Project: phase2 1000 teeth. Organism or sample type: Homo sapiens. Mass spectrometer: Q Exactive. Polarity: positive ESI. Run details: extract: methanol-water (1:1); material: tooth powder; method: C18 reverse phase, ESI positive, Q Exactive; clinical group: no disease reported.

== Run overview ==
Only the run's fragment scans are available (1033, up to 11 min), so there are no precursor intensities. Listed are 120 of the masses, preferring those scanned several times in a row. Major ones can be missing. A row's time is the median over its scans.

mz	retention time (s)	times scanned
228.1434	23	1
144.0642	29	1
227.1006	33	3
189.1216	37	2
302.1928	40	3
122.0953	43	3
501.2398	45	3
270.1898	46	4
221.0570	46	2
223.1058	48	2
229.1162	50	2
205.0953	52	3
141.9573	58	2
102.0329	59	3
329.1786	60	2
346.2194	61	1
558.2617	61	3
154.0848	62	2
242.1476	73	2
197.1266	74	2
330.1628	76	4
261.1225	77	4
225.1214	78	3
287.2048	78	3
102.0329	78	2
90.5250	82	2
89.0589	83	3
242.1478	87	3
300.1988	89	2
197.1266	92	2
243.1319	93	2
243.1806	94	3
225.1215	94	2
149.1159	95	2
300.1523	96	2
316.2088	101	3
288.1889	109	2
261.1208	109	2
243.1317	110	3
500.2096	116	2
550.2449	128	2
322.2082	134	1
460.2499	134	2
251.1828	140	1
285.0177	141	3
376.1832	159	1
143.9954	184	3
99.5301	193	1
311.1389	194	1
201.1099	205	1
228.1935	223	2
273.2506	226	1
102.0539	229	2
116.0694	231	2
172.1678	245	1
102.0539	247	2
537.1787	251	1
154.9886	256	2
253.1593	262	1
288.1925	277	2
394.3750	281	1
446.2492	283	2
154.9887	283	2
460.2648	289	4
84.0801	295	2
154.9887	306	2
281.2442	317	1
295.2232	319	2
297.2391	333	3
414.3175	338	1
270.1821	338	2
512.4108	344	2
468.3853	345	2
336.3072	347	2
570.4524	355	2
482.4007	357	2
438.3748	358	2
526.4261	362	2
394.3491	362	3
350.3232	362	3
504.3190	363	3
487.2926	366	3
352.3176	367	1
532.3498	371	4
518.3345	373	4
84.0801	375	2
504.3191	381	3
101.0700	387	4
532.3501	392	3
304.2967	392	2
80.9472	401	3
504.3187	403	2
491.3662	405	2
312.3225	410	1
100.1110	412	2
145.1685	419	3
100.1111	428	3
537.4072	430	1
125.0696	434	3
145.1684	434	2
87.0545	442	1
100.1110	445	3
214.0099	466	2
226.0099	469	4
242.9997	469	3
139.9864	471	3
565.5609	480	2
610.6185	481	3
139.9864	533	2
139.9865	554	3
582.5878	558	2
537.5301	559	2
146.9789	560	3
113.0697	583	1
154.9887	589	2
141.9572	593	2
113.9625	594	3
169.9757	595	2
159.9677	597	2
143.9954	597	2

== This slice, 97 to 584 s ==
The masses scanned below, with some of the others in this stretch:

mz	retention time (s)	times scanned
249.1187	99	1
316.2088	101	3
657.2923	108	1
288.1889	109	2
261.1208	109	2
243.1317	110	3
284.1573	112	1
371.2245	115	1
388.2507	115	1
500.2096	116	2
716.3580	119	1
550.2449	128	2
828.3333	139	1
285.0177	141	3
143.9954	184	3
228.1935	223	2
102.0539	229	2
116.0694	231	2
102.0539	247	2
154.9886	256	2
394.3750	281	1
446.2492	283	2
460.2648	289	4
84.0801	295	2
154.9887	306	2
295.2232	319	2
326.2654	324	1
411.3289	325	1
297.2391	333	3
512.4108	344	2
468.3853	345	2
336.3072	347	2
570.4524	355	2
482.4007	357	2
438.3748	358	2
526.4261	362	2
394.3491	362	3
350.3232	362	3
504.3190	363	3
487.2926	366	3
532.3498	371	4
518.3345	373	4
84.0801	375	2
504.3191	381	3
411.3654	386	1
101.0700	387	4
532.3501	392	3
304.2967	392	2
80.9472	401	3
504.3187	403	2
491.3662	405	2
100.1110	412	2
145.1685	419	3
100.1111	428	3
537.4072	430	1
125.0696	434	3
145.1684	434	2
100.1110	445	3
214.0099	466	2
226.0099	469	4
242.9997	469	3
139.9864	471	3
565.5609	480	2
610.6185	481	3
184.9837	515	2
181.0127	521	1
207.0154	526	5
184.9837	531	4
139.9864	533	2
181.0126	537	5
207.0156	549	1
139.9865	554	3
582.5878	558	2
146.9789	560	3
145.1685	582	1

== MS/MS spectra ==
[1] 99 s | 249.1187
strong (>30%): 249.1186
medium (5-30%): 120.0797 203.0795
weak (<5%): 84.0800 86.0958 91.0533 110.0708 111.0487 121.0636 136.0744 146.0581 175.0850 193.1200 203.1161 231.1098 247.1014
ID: Ion C11H18N2NaO3+, likely [M+Na]+ of C11H18N2O3; structure open. Another ion of the same compound would help confirm this.
Peak formulas, by exact mass: 84.0800 = C5H10N+ loss of C6H8NNaO3 | 86.0958 = C5H12N+ loss of C6H6NNaO3 | 91.0533 = C7H7+ loss of C4H11N2NaO3 | 120.0797 = C8H10N+ loss of C3H8NNaO3 | 121.0636 = C8H9O+ loss of C3H9N2NaO2 | 136.0744 = C8H10NO+ loss of C3H8NNaO2 | 146.0581 = C9H8NO+ | 175.0850 = C10H11N2O+ | 249.1186 = C11H18N2NaO3+ (precursor)

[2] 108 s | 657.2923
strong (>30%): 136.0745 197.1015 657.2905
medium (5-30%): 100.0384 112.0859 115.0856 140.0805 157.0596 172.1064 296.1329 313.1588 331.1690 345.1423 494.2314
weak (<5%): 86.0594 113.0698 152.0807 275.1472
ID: Ion C30H41N8O9+, likely [M+H]+ of C30H40N8O9; structure open.
Ranked candidates for C30H40N8O9 [M+H]+: CC(=O)NCC(=O)NCC(=O)NC(CCCNC(=N)N)C(=O)NC(Cc1ccc(O)cc1)C(=O)NC(Cc1ccc(O)cc1)C(=O)O (in silico) 0.10 | other 0.90
Peak formulas, by exact mass: 86.0594 = C4H8NO+ | 100.0384 = C4H6NO2+ | 112.0859 = C5H10N3+ | 113.0698 = C5H9N2O+ | 115.0856 = C5H11N2O+ | 136.0745 = C8H10NO+ | 140.0805 = C6H10N3O+ | 152.0807 = C7H10N3O+ | 157.0596 = C6H9N2O3+ | 172.1064 = C7H14N3O2+ | 197.1015 = C8H13N4O2+ | 296.1329 = C12H18N5O4+ | 494.2314 = C21H32N7O7+ loss of C9H9NO2 | 657.2905 = C30H41N8O9+ (precursor)

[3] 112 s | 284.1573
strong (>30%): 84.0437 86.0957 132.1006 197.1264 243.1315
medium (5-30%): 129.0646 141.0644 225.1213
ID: Tentative formulas, best first: C13H22N3O4+, score 0.72. If right, neutral C13H21N3O4, [M+H]+. Assuming C13H22N3O4+: peaks explained: 243.1315 C11H19N2O4+, 225.1213 C11H17N2O3+, 197.1264 C10H17N2O2+, 141.0644 C6H9N2O2+, 132.1006 C6H14NO2+, 129.0646 C5H9N2O2+, 86.0957 C5H12N+, 84.0437 C4H6NO+.

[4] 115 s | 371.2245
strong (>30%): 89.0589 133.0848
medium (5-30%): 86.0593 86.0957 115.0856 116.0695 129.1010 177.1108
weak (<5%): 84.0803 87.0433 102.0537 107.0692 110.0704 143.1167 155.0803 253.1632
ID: By mass alone: 133.0848 C6H13O3+, 129.1010 C6H13N2O+, 116.0695 C5H10NO2+, 115.0856 C5H11N2O+, 89.0589 C4H9O2+, 86.0957 C5H12N+, 86.0593 C4H8NO+.

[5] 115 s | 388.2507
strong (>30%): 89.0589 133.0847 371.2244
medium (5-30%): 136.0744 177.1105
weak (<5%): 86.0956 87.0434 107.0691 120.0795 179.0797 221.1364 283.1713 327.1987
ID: Best structure, with high confidence: Octaethylene glycol, OCCOCCOCCOCCOCCOCCOCCOCCO (C16H34O9, [M+NH4]+). Class: Organooxygen compounds.
Ranked candidates for C16H34O9 [M+NH4]+: Octaethylene glycol, OCCOCCOCCOCCOCCOCCOCCOCCO 0.90 | other 0.10
Peak formulas, by exact mass: 87.0434 = C4H7O2+ | 89.0589 = C4H9O2+ (*CCOCCO) | 133.0847 = C6H13O3+ (*CCOCCOCCO) | 177.1105 = C8H17O4+ (*CCOCCOCCOCCO) | 283.1713 = C12H27O7+ (*OCCOCCOCCOCCOCCOCCO) | 371.2244 = C16H35O9+ loss of NH3

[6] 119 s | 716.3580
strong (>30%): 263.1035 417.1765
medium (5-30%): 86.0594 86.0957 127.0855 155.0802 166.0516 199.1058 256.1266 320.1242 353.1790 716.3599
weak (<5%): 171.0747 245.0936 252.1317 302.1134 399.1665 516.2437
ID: By mass alone: 155.0802 C7H11N2O2+, 127.0855 C6H11N2O+, 86.0957 C5H12N+, 86.0594 C4H8NO+.

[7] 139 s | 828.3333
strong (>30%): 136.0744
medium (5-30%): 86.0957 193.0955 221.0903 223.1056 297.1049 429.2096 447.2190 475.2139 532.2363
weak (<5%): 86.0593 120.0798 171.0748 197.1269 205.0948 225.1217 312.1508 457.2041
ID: Ion C38H50N7O14+, likely [M+H]+ of C38H49N7O14; structure open. Class: Polypeptides.
Peak formulas, by exact mass: 86.0593 = C4H8NO+ | 86.0957 = C5H12N+ | 136.0744 = C8H10NO+ | 171.0748 = C7H11N2O3+ | 193.0955 = C10H13N2O2+ | 197.1269 = C10H17N2O2+ | 205.0948 = C11H13N2O2+ | 221.0903 = C11H13N2O3+ | 223.1056 = C11H15N2O3+ | 297.1049 = C13H17N2O6+

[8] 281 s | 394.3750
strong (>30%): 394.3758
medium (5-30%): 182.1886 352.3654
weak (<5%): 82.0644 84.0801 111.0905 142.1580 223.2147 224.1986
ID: Best ion formula, uncertain: C24H48N3O+.
Peak formulas, by exact mass: 82.0644 = C5H8N+ | 84.0801 = C5H10N+ | 111.0905 = C6H11N2+ | 142.1580 = C9H20N+ | 182.1886 = C12H24N+ | 223.2147 = C14H27N2+ loss of C10H21NO | 224.1986 = C14H26NO+ loss of C10H22N2 | 352.3654 = C22H46N3+ loss of C2H2O | 394.3758 = C24H48N3O+ (precursor)

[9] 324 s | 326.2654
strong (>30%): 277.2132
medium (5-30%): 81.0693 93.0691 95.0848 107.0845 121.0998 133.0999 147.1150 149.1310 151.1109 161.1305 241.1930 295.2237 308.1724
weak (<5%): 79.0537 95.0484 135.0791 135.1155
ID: Tentatively the lipid FA 18:3;O methyl ester (C19H32O3, [M+NH4]+).
Peak formulas, by exact mass: 81.0693 = C6H9+ | 93.0691 = C7H9+ | 95.0848 = C7H11+ | 107.0845 = C8H11+ | 121.0998 = C9H13+ | 133.0999 = C10H13+ | 147.1150 = C11H15+ | 149.1310 = C11H17+ loss of C8H19NO3 | 151.1109 = C10H15O+ loss of C9H21NO2 | 161.1305 = C12H17+ | 241.1930 = C18H25+ | 277.2132 = C18H29O2+ | 295.2237 = C18H31O3+ loss of CH5N

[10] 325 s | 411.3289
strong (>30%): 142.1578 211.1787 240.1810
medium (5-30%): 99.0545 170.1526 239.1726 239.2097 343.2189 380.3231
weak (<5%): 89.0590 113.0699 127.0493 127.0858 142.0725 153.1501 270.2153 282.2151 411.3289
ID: Tentative formulas, best first: C22H43N4O3+, score 0.26. By mass alone: 170.1526 C10H20NO+, 142.1578 C9H20N+, 99.0545 C4H7N2O+.

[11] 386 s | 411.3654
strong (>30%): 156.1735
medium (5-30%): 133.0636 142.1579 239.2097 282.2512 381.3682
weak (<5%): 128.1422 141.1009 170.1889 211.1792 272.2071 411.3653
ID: Tentative formulas, best first: C23H47N4O2+, score 0.30. By mass alone: 156.1735 C10H22N+, 142.1579 C9H20N+.

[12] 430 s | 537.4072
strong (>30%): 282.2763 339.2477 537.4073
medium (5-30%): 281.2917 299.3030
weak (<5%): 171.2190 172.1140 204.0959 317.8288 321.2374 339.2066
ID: Best ion formula, uncertain: C30H58NaO6+.

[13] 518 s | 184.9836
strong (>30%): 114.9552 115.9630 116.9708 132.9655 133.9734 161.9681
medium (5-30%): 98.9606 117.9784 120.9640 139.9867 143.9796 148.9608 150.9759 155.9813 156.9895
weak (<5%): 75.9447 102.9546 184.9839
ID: Reads as inorganic or metal-containing ion.

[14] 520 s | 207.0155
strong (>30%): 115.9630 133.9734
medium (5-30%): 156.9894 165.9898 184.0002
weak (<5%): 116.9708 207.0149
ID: Reads as inorganic or metal-containing ion. A better scan would help confirm this.

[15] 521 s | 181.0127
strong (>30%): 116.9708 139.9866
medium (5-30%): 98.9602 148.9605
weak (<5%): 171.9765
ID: Reads as inorganic or metal-containing ion.

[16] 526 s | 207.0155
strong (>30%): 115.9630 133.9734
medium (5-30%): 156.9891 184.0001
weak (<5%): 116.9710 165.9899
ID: Reads as inorganic or metal-containing ion. A better scan would help confirm this.

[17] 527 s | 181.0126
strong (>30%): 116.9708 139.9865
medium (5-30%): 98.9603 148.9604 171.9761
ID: Reads as inorganic or metal-containing ion.

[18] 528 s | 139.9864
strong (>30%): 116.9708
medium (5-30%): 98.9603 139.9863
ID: Reads as inorganic or metal-containing ion. A better scan would help confirm this.

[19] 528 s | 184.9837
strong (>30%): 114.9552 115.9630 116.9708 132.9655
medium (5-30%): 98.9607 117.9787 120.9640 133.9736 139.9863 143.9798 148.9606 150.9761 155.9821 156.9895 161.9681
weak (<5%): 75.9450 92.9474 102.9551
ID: Reads as inorganic or metal-containing ion.

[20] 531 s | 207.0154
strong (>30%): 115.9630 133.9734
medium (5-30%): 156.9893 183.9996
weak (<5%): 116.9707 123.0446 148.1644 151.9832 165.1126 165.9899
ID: Reads as inorganic or metal-containing ion. A better scan would help confirm this.

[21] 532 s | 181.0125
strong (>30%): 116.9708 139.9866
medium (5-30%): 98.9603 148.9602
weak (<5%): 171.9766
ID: Reads as inorganic or metal-containing ion.

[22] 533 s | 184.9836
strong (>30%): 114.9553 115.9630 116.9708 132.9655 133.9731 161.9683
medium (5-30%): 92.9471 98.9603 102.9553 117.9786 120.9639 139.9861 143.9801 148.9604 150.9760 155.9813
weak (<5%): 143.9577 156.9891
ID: Reads as inorganic or metal-containing ion.

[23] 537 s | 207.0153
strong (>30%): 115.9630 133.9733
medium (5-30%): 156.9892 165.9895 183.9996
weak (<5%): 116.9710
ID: Reads as inorganic or metal-containing ion. A better scan would help confirm this.

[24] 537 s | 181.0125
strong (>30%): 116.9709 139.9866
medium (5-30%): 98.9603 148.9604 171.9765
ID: Reads as inorganic or metal-containing ion.

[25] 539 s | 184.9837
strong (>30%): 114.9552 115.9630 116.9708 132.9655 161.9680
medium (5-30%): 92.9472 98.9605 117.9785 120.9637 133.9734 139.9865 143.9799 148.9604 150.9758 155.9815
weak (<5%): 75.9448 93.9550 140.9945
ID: Reads as inorganic or metal-containing ion.

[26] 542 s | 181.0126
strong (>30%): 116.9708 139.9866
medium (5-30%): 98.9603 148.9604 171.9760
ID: Reads as inorganic or metal-containing ion.

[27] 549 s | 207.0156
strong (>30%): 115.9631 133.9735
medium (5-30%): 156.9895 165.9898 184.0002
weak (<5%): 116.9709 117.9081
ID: Reads as inorganic or metal-containing ion. A better scan would help confirm this.

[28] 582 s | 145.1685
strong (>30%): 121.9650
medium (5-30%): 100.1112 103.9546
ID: Best ion formula, uncertain: C8H21N2+. Some main peaks are unassigned, so the spectrum may be mixed.

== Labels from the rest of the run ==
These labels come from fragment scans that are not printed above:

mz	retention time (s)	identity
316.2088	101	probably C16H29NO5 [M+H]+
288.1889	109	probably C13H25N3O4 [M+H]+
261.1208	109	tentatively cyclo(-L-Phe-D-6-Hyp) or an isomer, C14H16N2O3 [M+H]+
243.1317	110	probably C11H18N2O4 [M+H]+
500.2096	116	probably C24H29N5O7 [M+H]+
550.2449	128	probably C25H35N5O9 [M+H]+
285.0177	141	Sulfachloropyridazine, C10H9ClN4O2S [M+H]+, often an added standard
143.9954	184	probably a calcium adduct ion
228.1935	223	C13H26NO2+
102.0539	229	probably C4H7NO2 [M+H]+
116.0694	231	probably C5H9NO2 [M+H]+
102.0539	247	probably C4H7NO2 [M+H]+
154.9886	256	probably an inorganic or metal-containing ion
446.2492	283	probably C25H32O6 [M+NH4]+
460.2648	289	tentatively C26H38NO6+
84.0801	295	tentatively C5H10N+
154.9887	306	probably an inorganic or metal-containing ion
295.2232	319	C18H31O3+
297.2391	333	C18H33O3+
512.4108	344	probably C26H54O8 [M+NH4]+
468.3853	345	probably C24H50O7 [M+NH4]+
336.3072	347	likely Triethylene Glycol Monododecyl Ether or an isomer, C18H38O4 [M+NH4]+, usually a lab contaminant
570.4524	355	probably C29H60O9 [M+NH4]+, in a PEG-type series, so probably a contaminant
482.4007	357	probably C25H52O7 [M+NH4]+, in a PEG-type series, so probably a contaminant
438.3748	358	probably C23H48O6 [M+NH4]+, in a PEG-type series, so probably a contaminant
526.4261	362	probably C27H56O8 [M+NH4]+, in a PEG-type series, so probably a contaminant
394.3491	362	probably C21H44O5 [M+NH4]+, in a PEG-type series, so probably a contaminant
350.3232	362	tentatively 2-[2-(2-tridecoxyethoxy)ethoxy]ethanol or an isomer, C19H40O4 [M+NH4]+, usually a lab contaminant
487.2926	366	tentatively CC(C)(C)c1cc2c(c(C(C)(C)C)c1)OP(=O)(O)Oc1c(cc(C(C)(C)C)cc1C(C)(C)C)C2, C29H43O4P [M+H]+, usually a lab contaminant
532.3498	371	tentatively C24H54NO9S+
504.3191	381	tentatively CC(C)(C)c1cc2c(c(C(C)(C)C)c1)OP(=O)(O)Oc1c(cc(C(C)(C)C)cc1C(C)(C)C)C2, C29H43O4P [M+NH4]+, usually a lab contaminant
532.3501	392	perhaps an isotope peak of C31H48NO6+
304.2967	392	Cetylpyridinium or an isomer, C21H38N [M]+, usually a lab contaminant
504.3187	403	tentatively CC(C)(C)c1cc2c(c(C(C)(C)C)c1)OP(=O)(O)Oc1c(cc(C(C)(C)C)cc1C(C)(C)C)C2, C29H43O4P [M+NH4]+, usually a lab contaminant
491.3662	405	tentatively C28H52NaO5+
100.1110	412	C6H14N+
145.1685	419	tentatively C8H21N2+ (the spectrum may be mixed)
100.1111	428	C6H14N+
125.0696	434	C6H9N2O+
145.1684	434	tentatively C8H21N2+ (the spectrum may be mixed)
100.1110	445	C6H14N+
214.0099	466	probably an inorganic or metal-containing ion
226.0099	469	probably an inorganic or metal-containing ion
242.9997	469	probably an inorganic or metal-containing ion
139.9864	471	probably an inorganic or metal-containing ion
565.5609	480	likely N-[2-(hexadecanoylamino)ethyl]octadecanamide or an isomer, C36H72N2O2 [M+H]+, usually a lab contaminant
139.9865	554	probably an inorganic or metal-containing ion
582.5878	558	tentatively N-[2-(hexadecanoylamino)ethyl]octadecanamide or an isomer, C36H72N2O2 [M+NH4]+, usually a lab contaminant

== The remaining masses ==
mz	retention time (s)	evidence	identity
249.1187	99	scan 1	probably C11H18N2O3 [M+Na]+
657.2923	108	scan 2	probably C30H40N8O9 [M+H]+
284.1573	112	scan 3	no label
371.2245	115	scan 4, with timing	probably [M+H]+ of the molecule that gives 388.2507 (Octaethylene glycol), usually a lab contaminant
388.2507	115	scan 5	Octaethylene glycol, C16H34O9 [M+NH4]+, usually a lab contaminant
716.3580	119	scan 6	no label
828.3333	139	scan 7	probably C38H49N7O14 [M+H]+
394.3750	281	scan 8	tentatively C24H48N3O+
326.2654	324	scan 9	tentatively FA 18:3;O methyl ester, C19H32O3 [M+NH4]+, though it lies in a PEG-type series
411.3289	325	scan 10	no label
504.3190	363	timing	probably [M+NH4]+ of the molecule that gives 487.2926 (C29H43O4P), usually a lab contaminant
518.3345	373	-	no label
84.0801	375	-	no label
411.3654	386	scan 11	no label
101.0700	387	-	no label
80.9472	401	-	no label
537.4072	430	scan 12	tentatively C30H58NaO6+
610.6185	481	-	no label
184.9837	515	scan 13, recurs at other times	probably an inorganic or metal-containing ion (perhaps background, or a peak's tail)
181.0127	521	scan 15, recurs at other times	probably an inorganic or metal-containing ion (perhaps background, or a peak's tail)
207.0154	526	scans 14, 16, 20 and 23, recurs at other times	probably an inorganic or metal-containing ion (perhaps background, or a peak's tail)
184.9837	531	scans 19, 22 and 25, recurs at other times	probably an inorganic or metal-containing ion (perhaps background, or a peak's tail)
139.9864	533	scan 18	probably an inorganic or metal-containing ion
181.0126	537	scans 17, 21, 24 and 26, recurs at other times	probably an inorganic or metal-containing ion (perhaps background, or a peak's tail)
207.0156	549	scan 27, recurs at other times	probably an inorganic or metal-containing ion (perhaps background, or a peak's tail)
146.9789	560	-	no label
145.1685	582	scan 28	tentatively C8H21N2+ (the spectrum may be mixed)

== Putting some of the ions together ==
- At 115 s, 2 masses probably come from one molecule, Octaethylene glycol (C16H34O9), usually a lab contaminant: 388.2507 [M+NH4]+ and 371.2245 [M+H]+.
- At 366 s, 2 masses probably come from one molecule, tentatively CC(C)(C)c1cc2c(c(C(C)(C)C)c1)OP(=O)(O)Oc1c(cc(C(C)(C)C)cc1C(C)(C)C)C2 (C29H43O4P), usually a lab contaminant: 487.2926 [M+H]+ and 504.3190 [M+NH4]+.